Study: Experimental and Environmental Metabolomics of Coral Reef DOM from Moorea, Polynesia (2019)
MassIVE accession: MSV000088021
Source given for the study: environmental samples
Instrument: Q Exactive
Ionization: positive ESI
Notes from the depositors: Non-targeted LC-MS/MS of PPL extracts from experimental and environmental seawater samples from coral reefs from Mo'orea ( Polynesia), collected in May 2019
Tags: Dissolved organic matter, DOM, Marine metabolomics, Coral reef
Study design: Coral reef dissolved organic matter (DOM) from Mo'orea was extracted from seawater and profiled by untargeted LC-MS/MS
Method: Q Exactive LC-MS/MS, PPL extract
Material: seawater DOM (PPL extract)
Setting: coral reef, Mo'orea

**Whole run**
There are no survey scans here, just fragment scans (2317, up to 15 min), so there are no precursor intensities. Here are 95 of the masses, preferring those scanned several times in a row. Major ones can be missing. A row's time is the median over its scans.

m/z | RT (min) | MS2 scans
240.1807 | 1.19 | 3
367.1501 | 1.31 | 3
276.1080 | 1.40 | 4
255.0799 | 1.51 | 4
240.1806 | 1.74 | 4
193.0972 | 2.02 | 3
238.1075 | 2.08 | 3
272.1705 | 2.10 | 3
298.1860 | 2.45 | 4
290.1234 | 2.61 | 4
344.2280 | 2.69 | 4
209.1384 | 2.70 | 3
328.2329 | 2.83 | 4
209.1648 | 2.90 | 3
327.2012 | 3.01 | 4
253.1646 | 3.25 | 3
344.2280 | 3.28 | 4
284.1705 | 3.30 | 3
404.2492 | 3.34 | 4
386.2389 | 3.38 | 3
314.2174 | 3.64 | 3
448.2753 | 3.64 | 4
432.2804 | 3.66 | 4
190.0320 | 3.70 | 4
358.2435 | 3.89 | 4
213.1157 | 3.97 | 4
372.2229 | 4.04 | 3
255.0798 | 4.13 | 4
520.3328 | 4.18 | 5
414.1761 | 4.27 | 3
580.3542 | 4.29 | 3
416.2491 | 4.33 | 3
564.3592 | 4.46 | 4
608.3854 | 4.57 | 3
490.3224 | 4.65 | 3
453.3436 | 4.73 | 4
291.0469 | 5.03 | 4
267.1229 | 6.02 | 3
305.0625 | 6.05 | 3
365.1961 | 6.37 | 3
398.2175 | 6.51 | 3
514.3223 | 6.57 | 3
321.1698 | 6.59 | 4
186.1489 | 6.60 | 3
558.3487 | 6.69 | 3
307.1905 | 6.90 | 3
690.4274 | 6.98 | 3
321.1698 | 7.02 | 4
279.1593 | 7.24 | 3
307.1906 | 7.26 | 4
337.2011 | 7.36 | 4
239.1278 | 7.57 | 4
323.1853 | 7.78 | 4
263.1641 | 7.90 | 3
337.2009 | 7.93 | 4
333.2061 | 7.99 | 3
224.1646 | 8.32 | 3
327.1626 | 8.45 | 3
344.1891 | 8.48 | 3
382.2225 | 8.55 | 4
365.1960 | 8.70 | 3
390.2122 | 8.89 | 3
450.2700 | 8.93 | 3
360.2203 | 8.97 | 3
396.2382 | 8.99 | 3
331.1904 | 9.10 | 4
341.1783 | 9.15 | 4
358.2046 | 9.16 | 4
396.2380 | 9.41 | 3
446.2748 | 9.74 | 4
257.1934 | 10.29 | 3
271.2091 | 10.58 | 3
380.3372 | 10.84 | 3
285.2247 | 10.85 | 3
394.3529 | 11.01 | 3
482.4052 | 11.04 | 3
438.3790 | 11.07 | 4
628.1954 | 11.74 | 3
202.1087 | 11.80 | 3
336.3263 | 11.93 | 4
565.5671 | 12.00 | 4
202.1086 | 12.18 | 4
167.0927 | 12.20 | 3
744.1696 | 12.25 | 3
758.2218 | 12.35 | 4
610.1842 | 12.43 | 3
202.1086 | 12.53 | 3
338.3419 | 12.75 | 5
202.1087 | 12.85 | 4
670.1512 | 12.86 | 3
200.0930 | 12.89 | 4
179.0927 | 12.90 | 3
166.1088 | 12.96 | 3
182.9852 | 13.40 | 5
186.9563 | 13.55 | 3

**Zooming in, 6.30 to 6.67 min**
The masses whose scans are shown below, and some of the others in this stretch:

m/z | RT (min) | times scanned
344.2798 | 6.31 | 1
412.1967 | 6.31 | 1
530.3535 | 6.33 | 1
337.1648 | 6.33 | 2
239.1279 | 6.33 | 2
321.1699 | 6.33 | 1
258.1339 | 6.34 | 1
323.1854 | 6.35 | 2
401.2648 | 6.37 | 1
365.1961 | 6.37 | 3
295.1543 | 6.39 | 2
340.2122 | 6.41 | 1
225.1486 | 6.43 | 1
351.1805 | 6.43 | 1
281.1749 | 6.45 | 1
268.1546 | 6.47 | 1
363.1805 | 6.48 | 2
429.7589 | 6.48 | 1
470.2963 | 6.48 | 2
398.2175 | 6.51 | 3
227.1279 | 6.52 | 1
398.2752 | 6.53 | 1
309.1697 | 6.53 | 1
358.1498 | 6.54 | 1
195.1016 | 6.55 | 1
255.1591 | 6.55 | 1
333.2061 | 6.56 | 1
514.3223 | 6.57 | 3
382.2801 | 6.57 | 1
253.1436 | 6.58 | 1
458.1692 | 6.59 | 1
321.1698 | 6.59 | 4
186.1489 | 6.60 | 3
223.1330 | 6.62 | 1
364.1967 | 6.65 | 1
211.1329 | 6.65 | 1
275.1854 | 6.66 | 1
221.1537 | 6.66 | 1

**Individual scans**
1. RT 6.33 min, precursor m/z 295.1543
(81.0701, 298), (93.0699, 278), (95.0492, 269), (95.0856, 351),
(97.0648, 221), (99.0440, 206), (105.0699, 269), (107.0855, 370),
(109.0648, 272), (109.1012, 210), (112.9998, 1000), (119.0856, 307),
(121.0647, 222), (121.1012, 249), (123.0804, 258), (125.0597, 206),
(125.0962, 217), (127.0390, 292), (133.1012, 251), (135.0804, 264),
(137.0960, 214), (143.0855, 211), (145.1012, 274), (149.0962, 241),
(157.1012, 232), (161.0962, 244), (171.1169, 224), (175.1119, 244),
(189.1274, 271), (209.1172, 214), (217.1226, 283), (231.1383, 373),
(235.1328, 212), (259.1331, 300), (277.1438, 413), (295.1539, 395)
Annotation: Ion formula C16H23O5+; adduct and structure open. Confidence 0.99.
Annotated peaks: m/z 81.0701 C6H9+ | m/z 93.0699 C7H9+ | m/z 95.0492 C6H7O+ | m/z 95.0856 C7H11+ | m/z 97.0648 C6H9O+ loss of C10H14O4 | m/z 99.0440 C5H7O2+ loss of C11H16O3 | m/z 105.0699 C8H9+ loss of C8H14O5 | m/z 107.0855 C8H11+ loss of C8H12O5 | m/z 109.0648 C7H9O+ loss of C9H14O4 | m/z 109.1012 C8H13+ loss of C8H10O5 | m/z 119.0856 C9H11+ loss of C7H12O5 | m/z 121.0647 C8H9O+ loss of C8H14O4 | m/z 121.1012 C9H13+ loss of C7H10O5 | m/z 123.0804 C8H11O+ loss of C8H12O4 | m/z 125.0597 C7H9O2+ loss of C9H14O3 | m/z 125.0962 C8H13O+ loss of C8H10O4 | m/z 127.0390 C6H7O3+ loss of C10H16O2 | m/z 133.1012 C10H13+ loss of C6H10O5 | m/z 135.0804 C9H11O+ loss of C7H12O4 | m/z 137.0960 C9H13O+ loss of C7H10O4 | m/z 143.0855 C11H11+ loss of C5H12O5 | m/z 145.1012 C11H13+ loss of C5H10O5 | m/z 149.0962 C10H13O+ loss of C6H10O4 | m/z 157.1012 C12H13+ loss of C4H10O5 | m/z 161.0962 C11H13O+ loss of C5H10O4 | m/z 171.1169 C13H15+ loss of C3H8O5 | m/z 175.1119 C12H15O+ loss of C4H8O4 | m/z 189.1274 C13H17O+ loss of C3H6O4 | m/z 209.1172 C12H17O3+ loss of C4H6O2 | m/z 217.1226 C14H17O2+ loss of C2H6O3 | m/z 231.1383 C15H19O2+ loss of CH2O2 + H2O | m/z 235.1328 C14H19O3+ loss of C2H4O2 | m/z 259.1331 C16H19O3+ loss of 2 H2O | m/z 277.1438 C16H21O4+ loss of H2O | m/z 295.1539 C16H23O5+ (precursor)
Structure candidates for C16H22O5 [M+H]+, most likely first: 10% CC1=C(C=O)OC2OC3(C)CCC4C(C)CCC1C24OO3 | 90% something else

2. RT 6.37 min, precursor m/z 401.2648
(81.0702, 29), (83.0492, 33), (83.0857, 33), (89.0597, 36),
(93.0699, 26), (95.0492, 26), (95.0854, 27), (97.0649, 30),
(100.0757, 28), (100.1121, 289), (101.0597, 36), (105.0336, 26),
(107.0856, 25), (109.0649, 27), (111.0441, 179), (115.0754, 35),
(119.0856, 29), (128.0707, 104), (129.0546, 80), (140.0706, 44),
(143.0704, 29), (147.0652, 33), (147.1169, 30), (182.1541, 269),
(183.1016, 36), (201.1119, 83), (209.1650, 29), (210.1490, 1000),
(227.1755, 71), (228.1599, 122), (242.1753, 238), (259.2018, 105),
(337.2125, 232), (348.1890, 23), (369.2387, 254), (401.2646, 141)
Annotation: Likely formula C20H36N2O6 ([M+H]+, ion C20H37N2O6+). Confidence 0.98.
Annotated peaks: m/z 100.1121 C6H14N+ | m/z 111.0441 C6H7O2+ | m/z 128.0707 C6H10NO2+ | m/z 129.0546 C6H9O3+ | m/z 140.0706 C7H10NO2+ | m/z 182.1541 C11H20NO+ | m/z 201.1119 C10H17O4+ | m/z 210.1490 C12H20NO2+ loss of C8H17NO4 | m/z 227.1755 C12H23N2O2+ loss of C8H14O4 | m/z 228.1599 C12H22NO3+ loss of C8H15NO3 | m/z 242.1753 C13H24NO3+ loss of C7H13NO3 | m/z 259.2018 C13H27N2O3+ loss of C7H10O3 | m/z 337.2125 C18H29N2O4+ | m/z 369.2387 C19H33N2O5+ loss of CH4O | m/z 401.2646 C20H37N2O6+ (precursor)
Structure candidates for C20H36N2O6 [M+H]+, most likely first: 24% COC(=O)CCCCC(=O)NCCCCCCNC(=O)CCCCC(=O)OC | 3% O=C(O)CCCCCC(=O)NCCCCCCNC(=O)CCCCCC(=O)O | 73% something else

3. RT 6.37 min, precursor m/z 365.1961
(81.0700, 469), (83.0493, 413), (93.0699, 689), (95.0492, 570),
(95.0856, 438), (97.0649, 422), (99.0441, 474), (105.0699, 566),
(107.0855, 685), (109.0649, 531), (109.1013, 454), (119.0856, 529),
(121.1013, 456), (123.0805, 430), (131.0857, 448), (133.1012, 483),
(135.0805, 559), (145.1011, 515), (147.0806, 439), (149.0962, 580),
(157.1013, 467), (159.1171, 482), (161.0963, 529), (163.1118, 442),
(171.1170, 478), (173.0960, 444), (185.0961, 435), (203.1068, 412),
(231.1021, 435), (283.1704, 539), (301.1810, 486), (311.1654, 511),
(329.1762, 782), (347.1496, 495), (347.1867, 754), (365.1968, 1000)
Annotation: Likely formula C20H28O6 ([M+H]+, ion C20H29O6+). Confidence 0.87.
Annotated peaks: m/z 81.0700 C6H9+ | m/z 83.0493 C5H7O+ | m/z 93.0699 C7H9+ | m/z 95.0492 C6H7O+ | m/z 95.0856 C7H11+ | m/z 97.0649 C6H9O+ | m/z 99.0441 C5H7O2+ | m/z 105.0699 C8H9+ | m/z 107.0855 C8H11+ | m/z 109.0649 C7H9O+ | m/z 109.1013 C8H13+ | m/z 119.0856 C9H11+ | m/z 121.1013 C9H13+ | m/z 123.0805 C8H11O+ | m/z 131.0857 C10H11+ | m/z 133.1012 C10H13+ | m/z 135.0805 C9H11O+ | m/z 145.1011 C11H13+ | m/z 147.0806 C10H11O+ | m/z 149.0962 C10H13O+ | m/z 157.1013 C12H13+ | m/z 159.1171 C12H15+ | m/z 161.0963 C11H13O+ | m/z 163.1118 C11H15O+ | m/z 171.1170 C13H15+ loss of C7H14O6 | m/z 173.0960 C12H13O+ loss of C8H16O5 | m/z 185.0961 C13H13O+ loss of C7H16O5 | m/z 203.1068 C13H15O2+ loss of C7H14O4 | m/z 231.1021 C14H15O3+ loss of C6H14O3 | m/z 283.1704 C19H23O2+ | m/z 301.1810 C19H25O3+ loss of CH2O2 + H2O | m/z 311.1654 C20H23O3+ loss of 3 H2O | m/z 347.1867 C20H27O5+ loss of H2O | m/z 365.1968 C20H29O6+ (precursor)

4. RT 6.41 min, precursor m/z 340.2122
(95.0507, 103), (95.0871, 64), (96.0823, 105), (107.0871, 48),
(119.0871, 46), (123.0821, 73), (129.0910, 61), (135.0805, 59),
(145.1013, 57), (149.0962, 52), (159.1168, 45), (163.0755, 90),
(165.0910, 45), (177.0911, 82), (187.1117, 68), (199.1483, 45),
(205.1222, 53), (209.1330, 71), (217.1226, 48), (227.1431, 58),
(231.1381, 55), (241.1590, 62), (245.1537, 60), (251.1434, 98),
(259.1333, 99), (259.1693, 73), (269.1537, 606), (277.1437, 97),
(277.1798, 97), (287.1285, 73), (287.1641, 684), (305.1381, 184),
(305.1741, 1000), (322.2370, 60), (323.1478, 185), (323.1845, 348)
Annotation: Ion formula C18H30NO5+; adduct and structure open. Confidence 1.00.
Annotated peaks: m/z 129.0910 C7H13O2+ | m/z 135.0805 C9H11O+ | m/z 145.1013 C11H13+ loss of C7H17NO5 | m/z 149.0962 C10H13O+ loss of C8H17NO4 | m/z 159.1168 C12H15+ loss of C6H15NO5 | m/z 163.0755 C10H11O2+ loss of C8H19NO3 | m/z 165.0910 C10H13O2+ loss of C8H17NO3 | m/z 177.0911 C11H13O2+ loss of C7H17NO3 | m/z 187.1117 C13H15O+ | m/z 199.1483 C15H19+ | m/z 205.1222 C13H17O2+ loss of C5H13NO3 | m/z 209.1330 C16H17+ | m/z 227.1431 C16H19O+ | m/z 231.1381 C15H19O2+ | m/z 241.1590 C17H21O+ | m/z 245.1537 C16H21O2+ | m/z 251.1434 C18H19O+ | m/z 259.1333 C16H19O3+ | m/z 259.1693 C17H23O2+ | m/z 269.1537 C18H21O2+ | m/z 277.1437 C16H21O4+ | m/z 277.1798 C17H25O3+ loss of CH5NO2 | m/z 287.1641 C18H23O3+ loss of 2 H2O + NH3 | m/z 305.1741 C18H25O4+ loss of H2O + NH3 | m/z 323.1845 C18H27O5+ loss of NH3

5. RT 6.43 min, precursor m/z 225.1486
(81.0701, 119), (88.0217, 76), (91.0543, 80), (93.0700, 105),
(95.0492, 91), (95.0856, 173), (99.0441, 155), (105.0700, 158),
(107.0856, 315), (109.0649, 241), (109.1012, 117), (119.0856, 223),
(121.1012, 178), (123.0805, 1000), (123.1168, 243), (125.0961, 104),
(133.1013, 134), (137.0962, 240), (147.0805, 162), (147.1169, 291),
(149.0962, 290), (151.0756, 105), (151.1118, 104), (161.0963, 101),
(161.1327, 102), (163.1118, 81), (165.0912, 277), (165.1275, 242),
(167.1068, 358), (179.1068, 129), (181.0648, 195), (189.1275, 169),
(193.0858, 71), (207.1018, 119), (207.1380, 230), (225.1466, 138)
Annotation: Likely formula C13H20O3 ([M+H]+, ion C13H21O3+). Confidence 0.85.
Annotated peaks: m/z 81.0701 C6H9+ loss of C7H12O3 | m/z 91.0543 C7H7+ loss of C6H14O3 | m/z 93.0700 C7H9+ loss of C6H12O3 | m/z 95.0492 C6H7O+ loss of C7H14O2 | m/z 95.0856 C7H11+ loss of C6H10O3 | m/z 99.0441 C5H7O2+ loss of C8H14O | m/z 105.0700 C8H9+ loss of C5H12O3 | m/z 107.0856 C8H11+ loss of C5H10O3 | m/z 109.0649 C7H9O+ loss of C6H12O2 | m/z 109.1012 C8H13+ loss of C5H8O3 | m/z 119.0856 C9H11+ loss of C4H10O3 | m/z 121.1012 C9H13+ loss of C4H8O3 | m/z 123.0805 C8H11O+ loss of C5H10O2 | m/z 123.1168 C9H15+ loss of C4H6O3 | m/z 125.0961 C8H13O+ loss of C5H8O2 | m/z 133.1013 C10H13+ loss of C3H8O3 | m/z 137.0962 C9H13O+ loss of C4H8O2 | m/z 147.0805 C10H11O+ | m/z 147.1169 C11H15+ loss of C2H6O3 | m/z 149.0962 C10H13O+ loss of C3H8O2 | m/z 151.0756 C9H11O2+ loss of C4H10O | m/z 151.1118 C10H15O+ loss of C3H6O2 | m/z 161.0963 C11H13O+ | m/z 161.1327 C12H17+ loss of CH2O2 + H2O | m/z 163.1118 C11H15O+ loss of C2H6O2 | m/z 165.0912 C10H13O2+ loss of C3H8O | m/z 165.1275 C11H17O+ loss of C2H4O2 | m/z 167.1068 C10H15O2+ loss of C3H6O | m/z 179.1068 C11H15O2+ loss of C2H6O | m/z 189.1275 C13H17O+ loss of 2 H2O | m/z 207.1380 C13H19O2+ loss of H2O | m/z 225.1466 C13H21O3+ (precursor)

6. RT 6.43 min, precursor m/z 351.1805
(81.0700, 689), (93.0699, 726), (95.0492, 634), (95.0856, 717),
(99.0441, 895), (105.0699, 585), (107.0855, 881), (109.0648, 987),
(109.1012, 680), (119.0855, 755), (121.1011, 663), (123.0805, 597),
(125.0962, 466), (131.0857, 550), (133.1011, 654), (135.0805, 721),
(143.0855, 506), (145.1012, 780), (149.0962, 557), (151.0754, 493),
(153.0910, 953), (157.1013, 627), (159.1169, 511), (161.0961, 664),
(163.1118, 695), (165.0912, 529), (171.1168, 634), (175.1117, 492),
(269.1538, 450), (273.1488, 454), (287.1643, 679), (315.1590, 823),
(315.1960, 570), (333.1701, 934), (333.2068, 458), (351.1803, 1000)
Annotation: Likely formula C19H26O6 ([M+H]+, ion C19H27O6+). Confidence 0.76.
Annotated peaks: m/z 81.0700 C6H9+ | m/z 93.0699 C7H9+ | m/z 95.0492 C6H7O+ | m/z 95.0856 C7H11+ | m/z 99.0441 C5H7O2+ | m/z 105.0699 C8H9+ | m/z 107.0855 C8H11+ | m/z 109.0648 C7H9O+ | m/z 109.1012 C8H13+ | m/z 119.0855 C9H11+ | m/z 121.1011 C9H13+ | m/z 123.0805 C8H11O+ | m/z 125.0962 C8H13O+ | m/z 131.0857 C10H11+ | m/z 133.1011 C10H13+ | m/z 135.0805 C9H11O+ | m/z 143.0855 C11H11+ | m/z 145.1012 C11H13+ | m/z 149.0962 C10H13O+ | m/z 151.0754 C9H11O2+ | m/z 153.0910 C9H13O2+ loss of C10H14O4 | m/z 157.1013 C12H13+ loss of C7H14O6 | m/z 159.1169 C12H15+ loss of C7H12O6 | m/z 161.0961 C11H13O+ loss of C8H14O5 | m/z 163.1118 C11H15O+ loss of C8H12O5 | m/z 165.0912 C10H13O2+ loss of C9H14O4 | m/z 171.1168 C13H15+ loss of C6H12O6 | m/z 175.1117 C12H15O+ loss of C7H12O5 | m/z 269.1538 C18H21O2+ | m/z 273.1488 C17H21O3+ loss of C2H6O3 | m/z 287.1643 C18H23O3+ loss of CH2O2 + H2O | m/z 315.1590 C19H23O4+ loss of 2 H2O | m/z 333.1701 C19H25O5+ loss of H2O | m/z 351.1803 C19H27O6+ (precursor)

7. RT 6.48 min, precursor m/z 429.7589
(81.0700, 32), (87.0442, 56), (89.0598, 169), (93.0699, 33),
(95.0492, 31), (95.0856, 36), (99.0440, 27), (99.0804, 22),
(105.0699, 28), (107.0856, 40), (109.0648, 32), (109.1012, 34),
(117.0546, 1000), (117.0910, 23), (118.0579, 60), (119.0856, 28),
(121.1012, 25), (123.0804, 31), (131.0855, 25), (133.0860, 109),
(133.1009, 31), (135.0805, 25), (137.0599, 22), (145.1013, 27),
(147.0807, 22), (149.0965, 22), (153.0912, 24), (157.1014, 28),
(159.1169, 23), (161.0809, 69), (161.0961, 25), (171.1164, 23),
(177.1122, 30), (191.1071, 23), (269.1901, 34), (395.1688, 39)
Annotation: By mass alone: 161.0809 C7H13O4+, 133.0860 C6H13O3+, 117.0546 C5H9O3+, 89.0598 C4H9O2+, 87.0442 C4H7O2+.

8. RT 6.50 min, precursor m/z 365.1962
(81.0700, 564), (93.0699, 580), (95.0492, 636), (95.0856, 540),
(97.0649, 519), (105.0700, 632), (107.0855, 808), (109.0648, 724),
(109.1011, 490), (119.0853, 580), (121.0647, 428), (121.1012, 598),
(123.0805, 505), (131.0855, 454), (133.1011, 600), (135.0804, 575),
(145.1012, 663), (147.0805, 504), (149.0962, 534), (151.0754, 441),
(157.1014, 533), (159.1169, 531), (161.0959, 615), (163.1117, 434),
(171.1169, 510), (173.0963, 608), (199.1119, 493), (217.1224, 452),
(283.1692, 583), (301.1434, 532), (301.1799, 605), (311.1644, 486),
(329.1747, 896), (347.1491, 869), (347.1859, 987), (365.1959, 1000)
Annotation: Likely formula C20H28O6 ([M+H]+, ion C20H29O6+). Confidence 0.89.
Annotated peaks: m/z 81.0700 C6H9+ | m/z 93.0699 C7H9+ | m/z 95.0492 C6H7O+ | m/z 95.0856 C7H11+ | m/z 97.0649 C6H9O+ | m/z 105.0700 C8H9+ | m/z 107.0855 C8H11+ | m/z 109.0648 C7H9O+ | m/z 109.1011 C8H13+ | m/z 119.0853 C9H11+ | m/z 121.0647 C8H9O+ | m/z 121.1012 C9H13+ | m/z 123.0805 C8H11O+ | m/z 131.0855 C10H11+ | m/z 133.1011 C10H13+ | m/z 135.0804 C9H11O+ | m/z 145.1012 C11H13+ | m/z 147.0805 C10H11O+ | m/z 149.0962 C10H13O+ | m/z 151.0754 C9H11O2+ | m/z 157.1014 C12H13+ | m/z 159.1169 C12H15+ | m/z 161.0959 C11H13O+ | m/z 163.1117 C11H15O+ | m/z 171.1169 C13H15+ loss of C7H14O6 | m/z 173.0963 C12H13O+ loss of C8H16O5 | m/z 199.1119 C14H15O+ loss of C6H14O5 | m/z 217.1224 C14H17O2+ loss of C6H12O4 | m/z 283.1692 C19H23O2+ | m/z 301.1434 C18H21O4+ | m/z 301.1799 C19H25O3+ loss of CH2O2 + H2O | m/z 311.1644 C20H23O3+ loss of 3 H2O | m/z 329.1747 C20H25O4+ loss of 2 H2O | m/z 347.1859 C20H27O5+ loss of H2O | m/z 365.1959 C20H29O6+ (precursor)

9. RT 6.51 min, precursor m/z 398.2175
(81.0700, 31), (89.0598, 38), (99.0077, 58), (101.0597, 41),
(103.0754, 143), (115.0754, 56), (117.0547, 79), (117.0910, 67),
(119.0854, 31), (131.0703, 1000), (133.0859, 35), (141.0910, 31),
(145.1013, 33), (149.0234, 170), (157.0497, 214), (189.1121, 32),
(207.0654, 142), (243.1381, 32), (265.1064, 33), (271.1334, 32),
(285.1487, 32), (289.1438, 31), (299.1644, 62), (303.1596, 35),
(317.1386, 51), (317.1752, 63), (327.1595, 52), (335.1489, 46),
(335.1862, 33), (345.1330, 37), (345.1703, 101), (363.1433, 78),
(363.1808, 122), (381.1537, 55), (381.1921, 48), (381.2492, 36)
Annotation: Likely formula C20H28O7 ([M+NH4]+, ion C20H32NO7+). Confidence 0.95.
Annotated peaks: m/z 99.0077 C4H3O3+ | m/z 101.0597 C5H9O2+ | m/z 103.0754 C5H11O2+ | m/z 115.0754 C6H11O2+ | m/z 117.0547 C5H9O3+ | m/z 117.0910 C6H13O2+ | m/z 131.0703 C6H11O3+ | m/z 149.0234 C8H5O3+ | m/z 157.0497 C7H9O4+ | m/z 207.0654 C11H11O4+ loss of C9H21NO3 | m/z 299.1644 C19H23O3+ | m/z 317.1386 C18H21O5+ | m/z 317.1752 C19H25O4+ | m/z 327.1595 C20H23O4+ | m/z 335.1489 C18H23O6+ | m/z 345.1703 C20H25O5+ loss of 2 H2O + NH3 | m/z 363.1808 C20H27O6+ loss of H2O + NH3 | m/z 381.1921 C20H29O7+ loss of NH3

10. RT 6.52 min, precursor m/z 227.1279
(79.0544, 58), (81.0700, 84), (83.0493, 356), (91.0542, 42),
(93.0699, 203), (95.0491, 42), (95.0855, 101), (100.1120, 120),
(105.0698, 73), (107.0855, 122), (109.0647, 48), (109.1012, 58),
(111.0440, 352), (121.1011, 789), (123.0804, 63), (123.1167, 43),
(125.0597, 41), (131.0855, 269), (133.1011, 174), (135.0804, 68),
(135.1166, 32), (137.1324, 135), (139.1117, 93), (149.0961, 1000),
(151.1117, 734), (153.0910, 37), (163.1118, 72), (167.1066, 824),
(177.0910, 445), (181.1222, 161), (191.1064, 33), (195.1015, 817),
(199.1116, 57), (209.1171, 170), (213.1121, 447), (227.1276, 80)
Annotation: Likely formula C12H18O4 ([M+H]+, ion C12H19O4+). Confidence 0.99.
Annotated peaks: m/z 79.0544 C6H7+ loss of C6H12O4 | m/z 81.0700 C6H9+ loss of C6H10O4 | m/z 83.0493 C5H7O+ loss of C7H12O3 | m/z 91.0542 C7H7+ loss of C5H12O4 | m/z 93.0699 C7H9+ loss of C5H10O4 | m/z 95.0491 C6H7O+ loss of C6H12O3 | m/z 95.0855 C7H11+ loss of C5H8O4 | m/z 105.0698 C8H9+ loss of C4H10O4 | m/z 107.0855 C8H11+ loss of C4H8O4 | m/z 109.0647 C7H9O+ loss of C5H10O3 | m/z 109.1012 C8H13+ loss of C4H6O4 | m/z 111.0440 C6H7O2+ loss of C6H12O2 | m/z 121.1011 C9H13+ loss of C3H6O4 | m/z 123.0804 C8H11O+ loss of C4H8O3 | m/z 123.1167 C9H15+ loss of C3H4O4 | m/z 125.0597 C7H9O2+ loss of C5H10O2 | m/z 131.0855 C10H11+ | m/z 133.1011 C10H13+ loss of C2H6O4 | m/z 135.0804 C9H11O+ loss of C3H8O3 | m/z 137.1324 C10H17+ loss of C2H2O4 | m/z 139.1117 C9H15O+ loss of C3H4O3 | m/z 149.0961 C10H13O+ loss of C2H6O3 | m/z 151.1117 C10H15O+ loss of C2H4O3 | m/z 163.1118 C11H15O+ loss of CH2O2 + H2O | m/z 167.1066 C10H15O2+ loss of C2H4O2 | m/z 177.0910 C11H13O2+ | m/z 181.1222 C11H17O2+ loss of CH2O2 | m/z 195.1015 C11H15O3+ loss of CH4O | m/z 209.1171 C12H17O3+ loss of H2O | m/z 213.1121 C11H17O4+ loss of CH2 | m/z 227.1276 C12H19O4+ (precursor)

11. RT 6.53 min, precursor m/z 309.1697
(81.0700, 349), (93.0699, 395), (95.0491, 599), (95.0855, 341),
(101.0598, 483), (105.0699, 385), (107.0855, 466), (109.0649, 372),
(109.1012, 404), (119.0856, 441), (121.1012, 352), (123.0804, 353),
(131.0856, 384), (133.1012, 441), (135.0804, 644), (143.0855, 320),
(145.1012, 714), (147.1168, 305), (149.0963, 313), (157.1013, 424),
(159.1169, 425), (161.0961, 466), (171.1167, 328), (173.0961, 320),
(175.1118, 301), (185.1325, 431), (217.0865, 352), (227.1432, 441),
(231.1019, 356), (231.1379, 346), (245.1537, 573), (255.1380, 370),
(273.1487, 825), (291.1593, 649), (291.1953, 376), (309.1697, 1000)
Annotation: Likely formula C17H24O5 ([M+H]+, ion C17H25O5+). Confidence 0.88.
Annotated peaks: m/z 81.0700 C6H9+ | m/z 93.0699 C7H9+ | m/z 95.0491 C6H7O+ | m/z 95.0855 C7H11+ | m/z 101.0598 C5H9O2+ | m/z 105.0699 C8H9+ | m/z 107.0855 C8H11+ | m/z 109.0649 C7H9O+ | m/z 109.1012 C8H13+ | m/z 119.0856 C9H11+ loss of C8H14O5 | m/z 121.1012 C9H13+ loss of C8H12O5 | m/z 123.0804 C8H11O+ loss of C9H14O4 | m/z 131.0856 C10H11+ loss of C7H14O5 | m/z 133.1012 C10H13+ loss of C7H12O5 | m/z 135.0804 C9H11O+ loss of C8H14O4 | m/z 143.0855 C11H11+ loss of C6H14O5 | m/z 145.1012 C11H13+ loss of C6H12O5 | m/z 147.1168 C11H15+ loss of C6H10O5 | m/z 149.0963 C10H13O+ loss of C7H12O4 | m/z 157.1013 C12H13+ loss of C5H12O5 | m/z 159.1169 C12H15+ loss of C5H10O5 | m/z 161.0961 C11H13O+ loss of C6H12O4 | m/z 171.1167 C13H15+ loss of C4H10O5 | m/z 173.0961 C12H13O+ loss of C5H12O4 | m/z 175.1118 C12H15O+ loss of C5H10O4 | m/z 185.1325 C14H17+ loss of C3H8O5 | m/z 227.1432 C16H19O+ | m/z 231.1019 C14H15O3+ | m/z 231.1379 C15H19O2+ loss of C2H6O3 | m/z 245.1537 C16H21O2+ loss of CH2O2 + H2O | m/z 255.1380 C17H19O2+ loss of 3 H2O | m/z 273.1487 C17H21O3+ loss of 2 H2O | m/z 291.1593 C17H23O4+ loss of H2O | m/z 309.1697 C17H25O5+ (precursor)

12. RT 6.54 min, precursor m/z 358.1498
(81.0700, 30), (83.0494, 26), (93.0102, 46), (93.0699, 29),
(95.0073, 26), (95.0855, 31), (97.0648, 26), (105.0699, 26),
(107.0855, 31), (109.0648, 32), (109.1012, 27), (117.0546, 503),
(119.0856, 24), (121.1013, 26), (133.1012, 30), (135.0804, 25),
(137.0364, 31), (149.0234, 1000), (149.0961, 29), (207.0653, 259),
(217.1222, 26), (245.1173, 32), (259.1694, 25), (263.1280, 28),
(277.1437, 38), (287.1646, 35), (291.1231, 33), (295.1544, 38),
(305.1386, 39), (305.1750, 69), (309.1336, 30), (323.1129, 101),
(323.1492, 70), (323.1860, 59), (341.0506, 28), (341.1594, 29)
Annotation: Likely formula C16H20O8 ([M+NH4]+, ion C16H24NO8+). Confidence 0.94.
Annotated peaks: m/z 117.0546 C5H9O3+ | m/z 149.0234 C8H5O3+ | m/z 207.0653 C11H11O4+ loss of C5H13NO4 | m/z 323.1129 C16H19O7+ loss of H2O + NH3

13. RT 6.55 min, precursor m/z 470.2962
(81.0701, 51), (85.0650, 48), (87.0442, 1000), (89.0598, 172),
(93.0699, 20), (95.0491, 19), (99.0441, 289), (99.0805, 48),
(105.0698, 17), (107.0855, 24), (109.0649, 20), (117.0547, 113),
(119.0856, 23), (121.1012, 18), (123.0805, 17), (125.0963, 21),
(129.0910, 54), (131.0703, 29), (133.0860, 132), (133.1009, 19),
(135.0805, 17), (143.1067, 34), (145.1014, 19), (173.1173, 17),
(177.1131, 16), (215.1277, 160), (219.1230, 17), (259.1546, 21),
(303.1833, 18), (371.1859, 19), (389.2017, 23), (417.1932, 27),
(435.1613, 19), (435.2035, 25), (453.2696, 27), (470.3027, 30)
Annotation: Likely formula C21H40O10 ([M+NH4]+, ion C21H44NO10+). Confidence 0.98.
Annotated peaks: m/z 81.0701 C6H9+ | m/z 85.0650 C5H9O+ | m/z 87.0442 C4H7O2+ | m/z 89.0598 C4H9O2+ | m/z 99.0441 C5H7O2+ | m/z 99.0805 C6H11O+ | m/z 117.0547 C5H9O3+ | m/z 129.0910 C7H13O2+ | m/z 133.0860 C6H13O3+ | m/z 215.1277 C11H19O4+
Structure candidates for C21H40O10 [M+NH4]+, most likely first: 7% C=CCOCCOCCOCCOCCOCCOCCOCCOCCOC(C)=O | 7% C#CCOCCOCCOCCOCCOCCOCCOCCOCCOCCO | 86% something else

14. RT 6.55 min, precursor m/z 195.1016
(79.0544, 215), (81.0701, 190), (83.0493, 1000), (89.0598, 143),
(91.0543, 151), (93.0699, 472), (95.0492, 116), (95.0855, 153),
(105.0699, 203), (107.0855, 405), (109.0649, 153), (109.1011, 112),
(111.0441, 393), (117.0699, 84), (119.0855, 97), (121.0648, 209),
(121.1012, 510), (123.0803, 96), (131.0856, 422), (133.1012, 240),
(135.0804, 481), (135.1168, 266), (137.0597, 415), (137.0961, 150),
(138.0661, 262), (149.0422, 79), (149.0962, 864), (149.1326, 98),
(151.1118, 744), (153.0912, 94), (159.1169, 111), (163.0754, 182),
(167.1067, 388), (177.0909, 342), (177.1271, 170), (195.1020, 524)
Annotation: Ion formula C11H15O3+; adduct and structure open. Confidence 0.99.
Annotated peaks: m/z 79.0544 C6H7+ loss of C5H8O3 | m/z 81.0701 C6H9+ loss of C5H6O3 | m/z 83.0493 C5H7O+ loss of C6H8O2 | m/z 91.0543 C7H7+ loss of C4H8O3 | m/z 93.0699 C7H9+ loss of C4H6O3 | m/z 95.0492 C6H7O+ loss of C5H8O2 | m/z 95.0855 C7H11+ loss of C4H4O3 | m/z 105.0699 C8H9+ loss of C3H6O3 | m/z 107.0855 C8H11+ loss of C3H4O3 | m/z 109.0649 C7H9O+ loss of C4H6O2 | m/z 109.1011 C8H13+ loss of C3H2O3 | m/z 111.0441 C6H7O2+ loss of C5H8O | m/z 117.0699 C9H9+ loss of C2H6O3 | m/z 119.0855 C9H11+ loss of C2H4O3 | m/z 121.0648 C8H9O+ loss of C3H6O2 | m/z 121.1012 C9H13+ loss of C2H2O3 | m/z 123.0803 C8H11O+ loss of C3H4O2 | m/z 131.0856 C10H11+ loss of CH2O2 + H2O | m/z 133.1012 C10H13+ loss of CH2O3 | m/z 135.0804 C9H11O+ loss of C2H4O2 | m/z 137.0597 C8H9O2+ loss of C3H6O | m/z 137.0961 C9H13O+ loss of C2H2O2 | m/z 149.0962 C10H13O+ loss of CH2O2 | m/z 151.1118 C10H15O+ loss of CO2 | m/z 153.0912 C9H13O2+ loss of C2H2O | m/z 163.0754 C10H11O2+ loss of CH4O | m/z 167.1067 C10H15O2+ loss of CO | m/z 177.0909 C11H13O2+ loss of H2O | m/z 195.1020 C11H15O3+ (precursor)

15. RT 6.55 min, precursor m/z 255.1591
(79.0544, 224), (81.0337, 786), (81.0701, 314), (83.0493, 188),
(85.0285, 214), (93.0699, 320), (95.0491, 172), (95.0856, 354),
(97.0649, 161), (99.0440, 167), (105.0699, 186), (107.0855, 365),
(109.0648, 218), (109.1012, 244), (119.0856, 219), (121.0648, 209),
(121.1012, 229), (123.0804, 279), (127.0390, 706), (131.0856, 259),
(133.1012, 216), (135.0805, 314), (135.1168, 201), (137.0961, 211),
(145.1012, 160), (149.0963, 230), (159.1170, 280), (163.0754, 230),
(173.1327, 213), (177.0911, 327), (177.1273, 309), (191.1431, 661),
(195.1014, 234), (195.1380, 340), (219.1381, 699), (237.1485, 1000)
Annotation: Ion formula C14H23O4+; adduct and structure open. Confidence 1.00.
Annotated peaks: m/z 79.0544 C6H7+ loss of C8H16O4 | m/z 81.0337 C5H5O+ loss of C9H18O3 | m/z 81.0701 C6H9+ loss of C8H14O4 | m/z 83.0493 C5H7O+ loss of C9H16O3 | m/z 85.0285 C4H5O2+ loss of C10H18O2 | m/z 93.0699 C7H9+ loss of C7H14O4 | m/z 95.0491 C6H7O+ loss of C8H16O3 | m/z 95.0856 C7H11+ loss of C7H12O4 | m/z 97.0649 C6H9O+ loss of C8H14O3 | m/z 99.0440 C5H7O2+ loss of C9H16O2 | m/z 105.0699 C8H9+ loss of C6H14O4 | m/z 107.0855 C8H11+ loss of C6H12O4 | m/z 109.0648 C7H9O+ loss of C7H14O3 | m/z 109.1012 C8H13+ loss of C6H10O4 | m/z 119.0856 C9H11+ loss of C5H12O4 | m/z 121.0648 C8H9O+ loss of C6H14O3 | m/z 121.1012 C9H13+ loss of C5H10O4 | m/z 123.0804 C8H11O+ loss of C6H12O3 | m/z 127.0390 C6H7O3+ loss of C8H16O | m/z 131.0856 C10H11+ | m/z 133.1012 C10H13+ loss of C4H10O4 | m/z 135.0805 C9H11O+ loss of C5H12O3 | m/z 135.1168 C10H15+ loss of C4H8O4 | m/z 137.0961 C9H13O+ loss of C5H10O3 | m/z 145.1012 C11H13+ | m/z 149.0963 C10H13O+ loss of C4H10O3 | m/z 159.1170 C12H15+ | m/z 173.1327 C13H17+ | m/z 177.0911 C11H13O2+ | m/z 177.1273 C12H17O+ loss of C2H6O3 | m/z 191.1431 C13H19O+ loss of CH2O2 + H2O | m/z 195.1014 C11H15O3+ loss of C3H8O | m/z 195.1380 C12H19O2+ loss of C2H4O2 | m/z 219.1381 C14H19O2+ loss of 2 H2O | m/z 237.1485 C14H21O3+ loss of H2O

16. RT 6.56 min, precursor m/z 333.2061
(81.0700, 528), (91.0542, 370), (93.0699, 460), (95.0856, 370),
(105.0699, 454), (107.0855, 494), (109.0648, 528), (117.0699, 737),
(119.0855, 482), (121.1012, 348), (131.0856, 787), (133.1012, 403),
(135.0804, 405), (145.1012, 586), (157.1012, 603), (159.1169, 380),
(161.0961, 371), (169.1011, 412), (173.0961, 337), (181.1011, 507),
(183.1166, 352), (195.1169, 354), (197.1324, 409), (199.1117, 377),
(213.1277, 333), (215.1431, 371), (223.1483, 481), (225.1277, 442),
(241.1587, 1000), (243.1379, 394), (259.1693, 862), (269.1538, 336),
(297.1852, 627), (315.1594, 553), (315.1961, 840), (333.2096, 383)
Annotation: Ion formula C20H29O4+; adduct and structure open. Confidence 1.00.
Annotated peaks: m/z 81.0700 C6H9+ | m/z 91.0542 C7H7+ | m/z 93.0699 C7H9+ | m/z 95.0856 C7H11+ | m/z 105.0699 C8H9+ | m/z 107.0855 C8H11+ | m/z 109.0648 C7H9O+ | m/z 117.0699 C9H9+ | m/z 119.0855 C9H11+ | m/z 121.1012 C9H13+ | m/z 131.0856 C10H11+ | m/z 133.1012 C10H13+ | m/z 135.0804 C9H11O+ loss of C11H18O3 | m/z 145.1012 C11H13+ loss of C9H16O4 | m/z 157.1012 C12H13+ loss of C8H16O4 | m/z 159.1169 C12H15+ loss of C8H14O4 | m/z 161.0961 C11H13O+ loss of C9H16O3 | m/z 169.1011 C13H13+ loss of C7H16O4 | m/z 173.0961 C12H13O+ loss of C8H16O3 | m/z 181.1011 C14H13+ | m/z 183.1166 C14H15+ loss of C6H14O4 | m/z 197.1324 C15H17+ loss of C5H12O4 | m/z 199.1117 C14H15O+ loss of C6H14O3 | m/z 213.1277 C15H17O+ loss of C5H12O3 | m/z 215.1431 C15H19O+ loss of C5H10O3 | m/z 223.1483 C17H19+ | m/z 241.1587 C17H21O+ loss of C3H8O3 | m/z 243.1379 C16H19O2+ loss of C4H10O2 | m/z 259.1693 C17H23O2+ loss of C3H6O2 | m/z 269.1538 C18H21O2+ | m/z 297.1852 C20H25O2+ loss of 2 H2O | m/z 315.1961 C20H27O3+ loss of H2O | m/z 333.2096 C20H29O4+ (precursor)

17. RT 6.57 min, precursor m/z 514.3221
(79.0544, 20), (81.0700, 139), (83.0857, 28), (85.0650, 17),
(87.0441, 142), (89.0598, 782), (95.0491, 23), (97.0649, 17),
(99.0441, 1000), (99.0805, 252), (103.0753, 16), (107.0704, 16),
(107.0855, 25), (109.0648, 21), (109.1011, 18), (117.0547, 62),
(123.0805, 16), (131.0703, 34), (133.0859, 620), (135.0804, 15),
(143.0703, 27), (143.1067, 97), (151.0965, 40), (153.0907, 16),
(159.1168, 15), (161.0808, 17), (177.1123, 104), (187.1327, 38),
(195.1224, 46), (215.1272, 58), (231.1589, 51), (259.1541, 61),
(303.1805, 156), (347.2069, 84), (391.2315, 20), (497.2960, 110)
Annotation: Likely formula C23H44O11 ([M+NH4]+, ion C23H48NO11+). Confidence 0.96.
Annotated peaks: m/z 81.0700 C6H9+ | m/z 87.0441 C4H7O2+ | m/z 89.0598 C4H9O2+ | m/z 99.0441 C5H7O2+ | m/z 99.0805 C6H11O+ | m/z 117.0547 C5H9O3+ | m/z 133.0859 C6H13O3+ | m/z 143.1067 C8H15O2+ | m/z 177.1123 C8H17O4+ | m/z 195.1224 C8H19O5+ | m/z 215.1272 C11H19O4+ | m/z 231.1589 C12H23O4+ | m/z 259.1541 C13H23O5+ | m/z 497.2960 C23H45O11+ loss of NH3

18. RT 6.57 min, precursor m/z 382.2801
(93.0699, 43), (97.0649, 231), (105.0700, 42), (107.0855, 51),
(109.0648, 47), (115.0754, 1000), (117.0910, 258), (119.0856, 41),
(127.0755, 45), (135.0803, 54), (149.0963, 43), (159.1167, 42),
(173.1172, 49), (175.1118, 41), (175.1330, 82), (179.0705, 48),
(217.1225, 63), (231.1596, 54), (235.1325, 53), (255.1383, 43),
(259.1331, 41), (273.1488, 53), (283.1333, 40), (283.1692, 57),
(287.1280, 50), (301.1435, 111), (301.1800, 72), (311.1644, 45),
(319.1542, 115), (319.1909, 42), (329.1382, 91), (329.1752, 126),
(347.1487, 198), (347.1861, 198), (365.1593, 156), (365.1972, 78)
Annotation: Likely formula C18H36O7 ([M+NH4]+, ion C18H40NO7+). Confidence 0.96.
Annotated peaks: m/z 93.0699 C7H9+ | m/z 97.0649 C6H9O+ | m/z 105.0700 C8H9+ | m/z 107.0855 C8H11+ | m/z 109.0648 C7H9O+ | m/z 115.0754 C6H11O2+ | m/z 117.0910 C6H13O2+ | m/z 119.0856 C9H11+ | m/z 127.0755 C7H11O2+ | m/z 135.0803 C9H11O+ | m/z 149.0963 C10H13O+ | m/z 159.1167 C12H15+ | m/z 173.1172 C9H17O3+ | m/z 175.1118 C12H15O+ | m/z 175.1330 C9H19O3+ | m/z 179.0705 C10H11O3+

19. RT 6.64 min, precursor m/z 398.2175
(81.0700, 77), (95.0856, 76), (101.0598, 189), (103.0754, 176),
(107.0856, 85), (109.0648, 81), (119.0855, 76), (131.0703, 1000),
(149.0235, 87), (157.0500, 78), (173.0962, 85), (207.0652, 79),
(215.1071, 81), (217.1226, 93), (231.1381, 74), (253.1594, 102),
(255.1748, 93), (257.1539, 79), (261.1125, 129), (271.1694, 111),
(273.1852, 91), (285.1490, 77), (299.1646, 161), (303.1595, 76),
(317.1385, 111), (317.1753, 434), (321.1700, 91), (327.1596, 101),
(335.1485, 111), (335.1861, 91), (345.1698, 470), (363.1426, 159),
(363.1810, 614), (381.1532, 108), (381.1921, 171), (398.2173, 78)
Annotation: Likely formula C20H28O7 ([M+NH4]+, ion C20H32NO7+). This scan alone may not settle the call. Confidence 0.92.
Annotated peaks: m/z 81.0700 C6H9+ | m/z 95.0856 C7H11+ | m/z 101.0598 C5H9O2+ | m/z 103.0754 C5H11O2+ | m/z 107.0856 C8H11+ | m/z 109.0648 C7H9O+ | m/z 119.0855 C9H11+ | m/z 131.0703 C6H11O3+ | m/z 149.0235 C8H5O3+ | m/z 157.0500 C7H9O4+ | m/z 173.0962 C12H13O+ | m/z 207.0652 C11H11O4+ loss of C9H21NO3 | m/z 215.1071 C14H15O2+ | m/z 217.1226 C14H17O2+ loss of C6H15NO5 | m/z 231.1381 C15H19O2+ loss of C5H13NO5 | m/z 253.1594 C18H21O+ | m/z 255.1748 C18H23O+ | m/z 257.1539 C17H21O2+ | m/z 271.1694 C18H23O2+ | m/z 273.1852 C18H25O2+ loss of C2H7NO5 | m/z 285.1490 C18H21O3+ | m/z 299.1646 C19H23O3+ | m/z 303.1595 C18H23O4+ | m/z 317.1385 C18H21O5+ | m/z 317.1753 C19H25O4+ | m/z 321.1700 C18H25O5+ loss of C2H7NO2 | m/z 327.1596 C20H23O4+ | m/z 335.1485 C18H23O6+ | m/z 335.1861 C19H27O5+ loss of CH5NO2 | m/z 345.1698 C20H25O5+ loss of 2 H2O + NH3 | m/z 363.1810 C20H27O6+ loss of H2O + NH3 | m/z 381.1921 C20H29O7+ loss of NH3 | m/z 398.2173 C20H32NO7+ (precursor)

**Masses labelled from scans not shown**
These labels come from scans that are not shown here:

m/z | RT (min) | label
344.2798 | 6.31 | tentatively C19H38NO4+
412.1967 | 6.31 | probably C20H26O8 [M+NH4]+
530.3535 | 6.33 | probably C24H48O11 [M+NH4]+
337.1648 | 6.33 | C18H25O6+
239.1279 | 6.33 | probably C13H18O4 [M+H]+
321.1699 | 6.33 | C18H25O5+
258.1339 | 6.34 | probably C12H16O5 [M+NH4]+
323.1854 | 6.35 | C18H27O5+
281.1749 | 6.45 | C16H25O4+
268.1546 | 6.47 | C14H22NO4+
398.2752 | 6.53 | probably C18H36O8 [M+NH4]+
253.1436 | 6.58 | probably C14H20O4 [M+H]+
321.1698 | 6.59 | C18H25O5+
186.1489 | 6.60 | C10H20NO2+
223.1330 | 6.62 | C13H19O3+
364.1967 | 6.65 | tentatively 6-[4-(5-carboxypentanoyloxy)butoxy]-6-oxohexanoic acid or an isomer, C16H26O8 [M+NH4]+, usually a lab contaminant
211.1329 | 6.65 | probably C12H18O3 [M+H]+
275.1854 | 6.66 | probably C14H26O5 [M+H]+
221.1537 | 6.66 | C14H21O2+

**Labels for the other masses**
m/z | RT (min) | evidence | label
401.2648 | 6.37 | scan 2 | probably C20H36N2O6 [M+H]+
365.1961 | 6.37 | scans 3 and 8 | probably C20H28O6 [M+H]+
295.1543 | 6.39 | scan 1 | C16H23O5+
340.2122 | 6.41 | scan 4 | C18H30NO5+
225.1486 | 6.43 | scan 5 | probably C13H20O3 [M+H]+
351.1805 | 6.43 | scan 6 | probably C19H26O6 [M+H]+
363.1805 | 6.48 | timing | probably [M+H-H2O]+ of the molecule that gives 398.2175 (C20H28O7)
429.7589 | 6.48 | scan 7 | no label
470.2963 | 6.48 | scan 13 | probably C21H40O10 [M+NH4]+, in a PEG-type series, so probably a contaminant
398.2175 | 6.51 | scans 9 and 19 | probably C20H28O7 [M+NH4]+
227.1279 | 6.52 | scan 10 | probably C12H18O4 [M+H]+
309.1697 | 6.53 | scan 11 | probably C17H24O5 [M+H]+
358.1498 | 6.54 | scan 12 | probably C16H20O8 [M+NH4]+
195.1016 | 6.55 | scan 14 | C11H15O3+
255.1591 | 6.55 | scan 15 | C14H23O4+
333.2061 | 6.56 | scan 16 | C20H29O4+
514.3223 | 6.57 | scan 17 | probably C23H44O11 [M+NH4]+, in a PEG-type series, so probably a contaminant
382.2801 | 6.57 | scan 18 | probably C18H36O7 [M+NH4]+
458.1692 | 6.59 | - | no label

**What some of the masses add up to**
- At 6.51 min, 2 masses probably come from one molecule, C20H28O7: 398.2175 [M+NH4]+ and 363.1805 [M+H-H2O]+.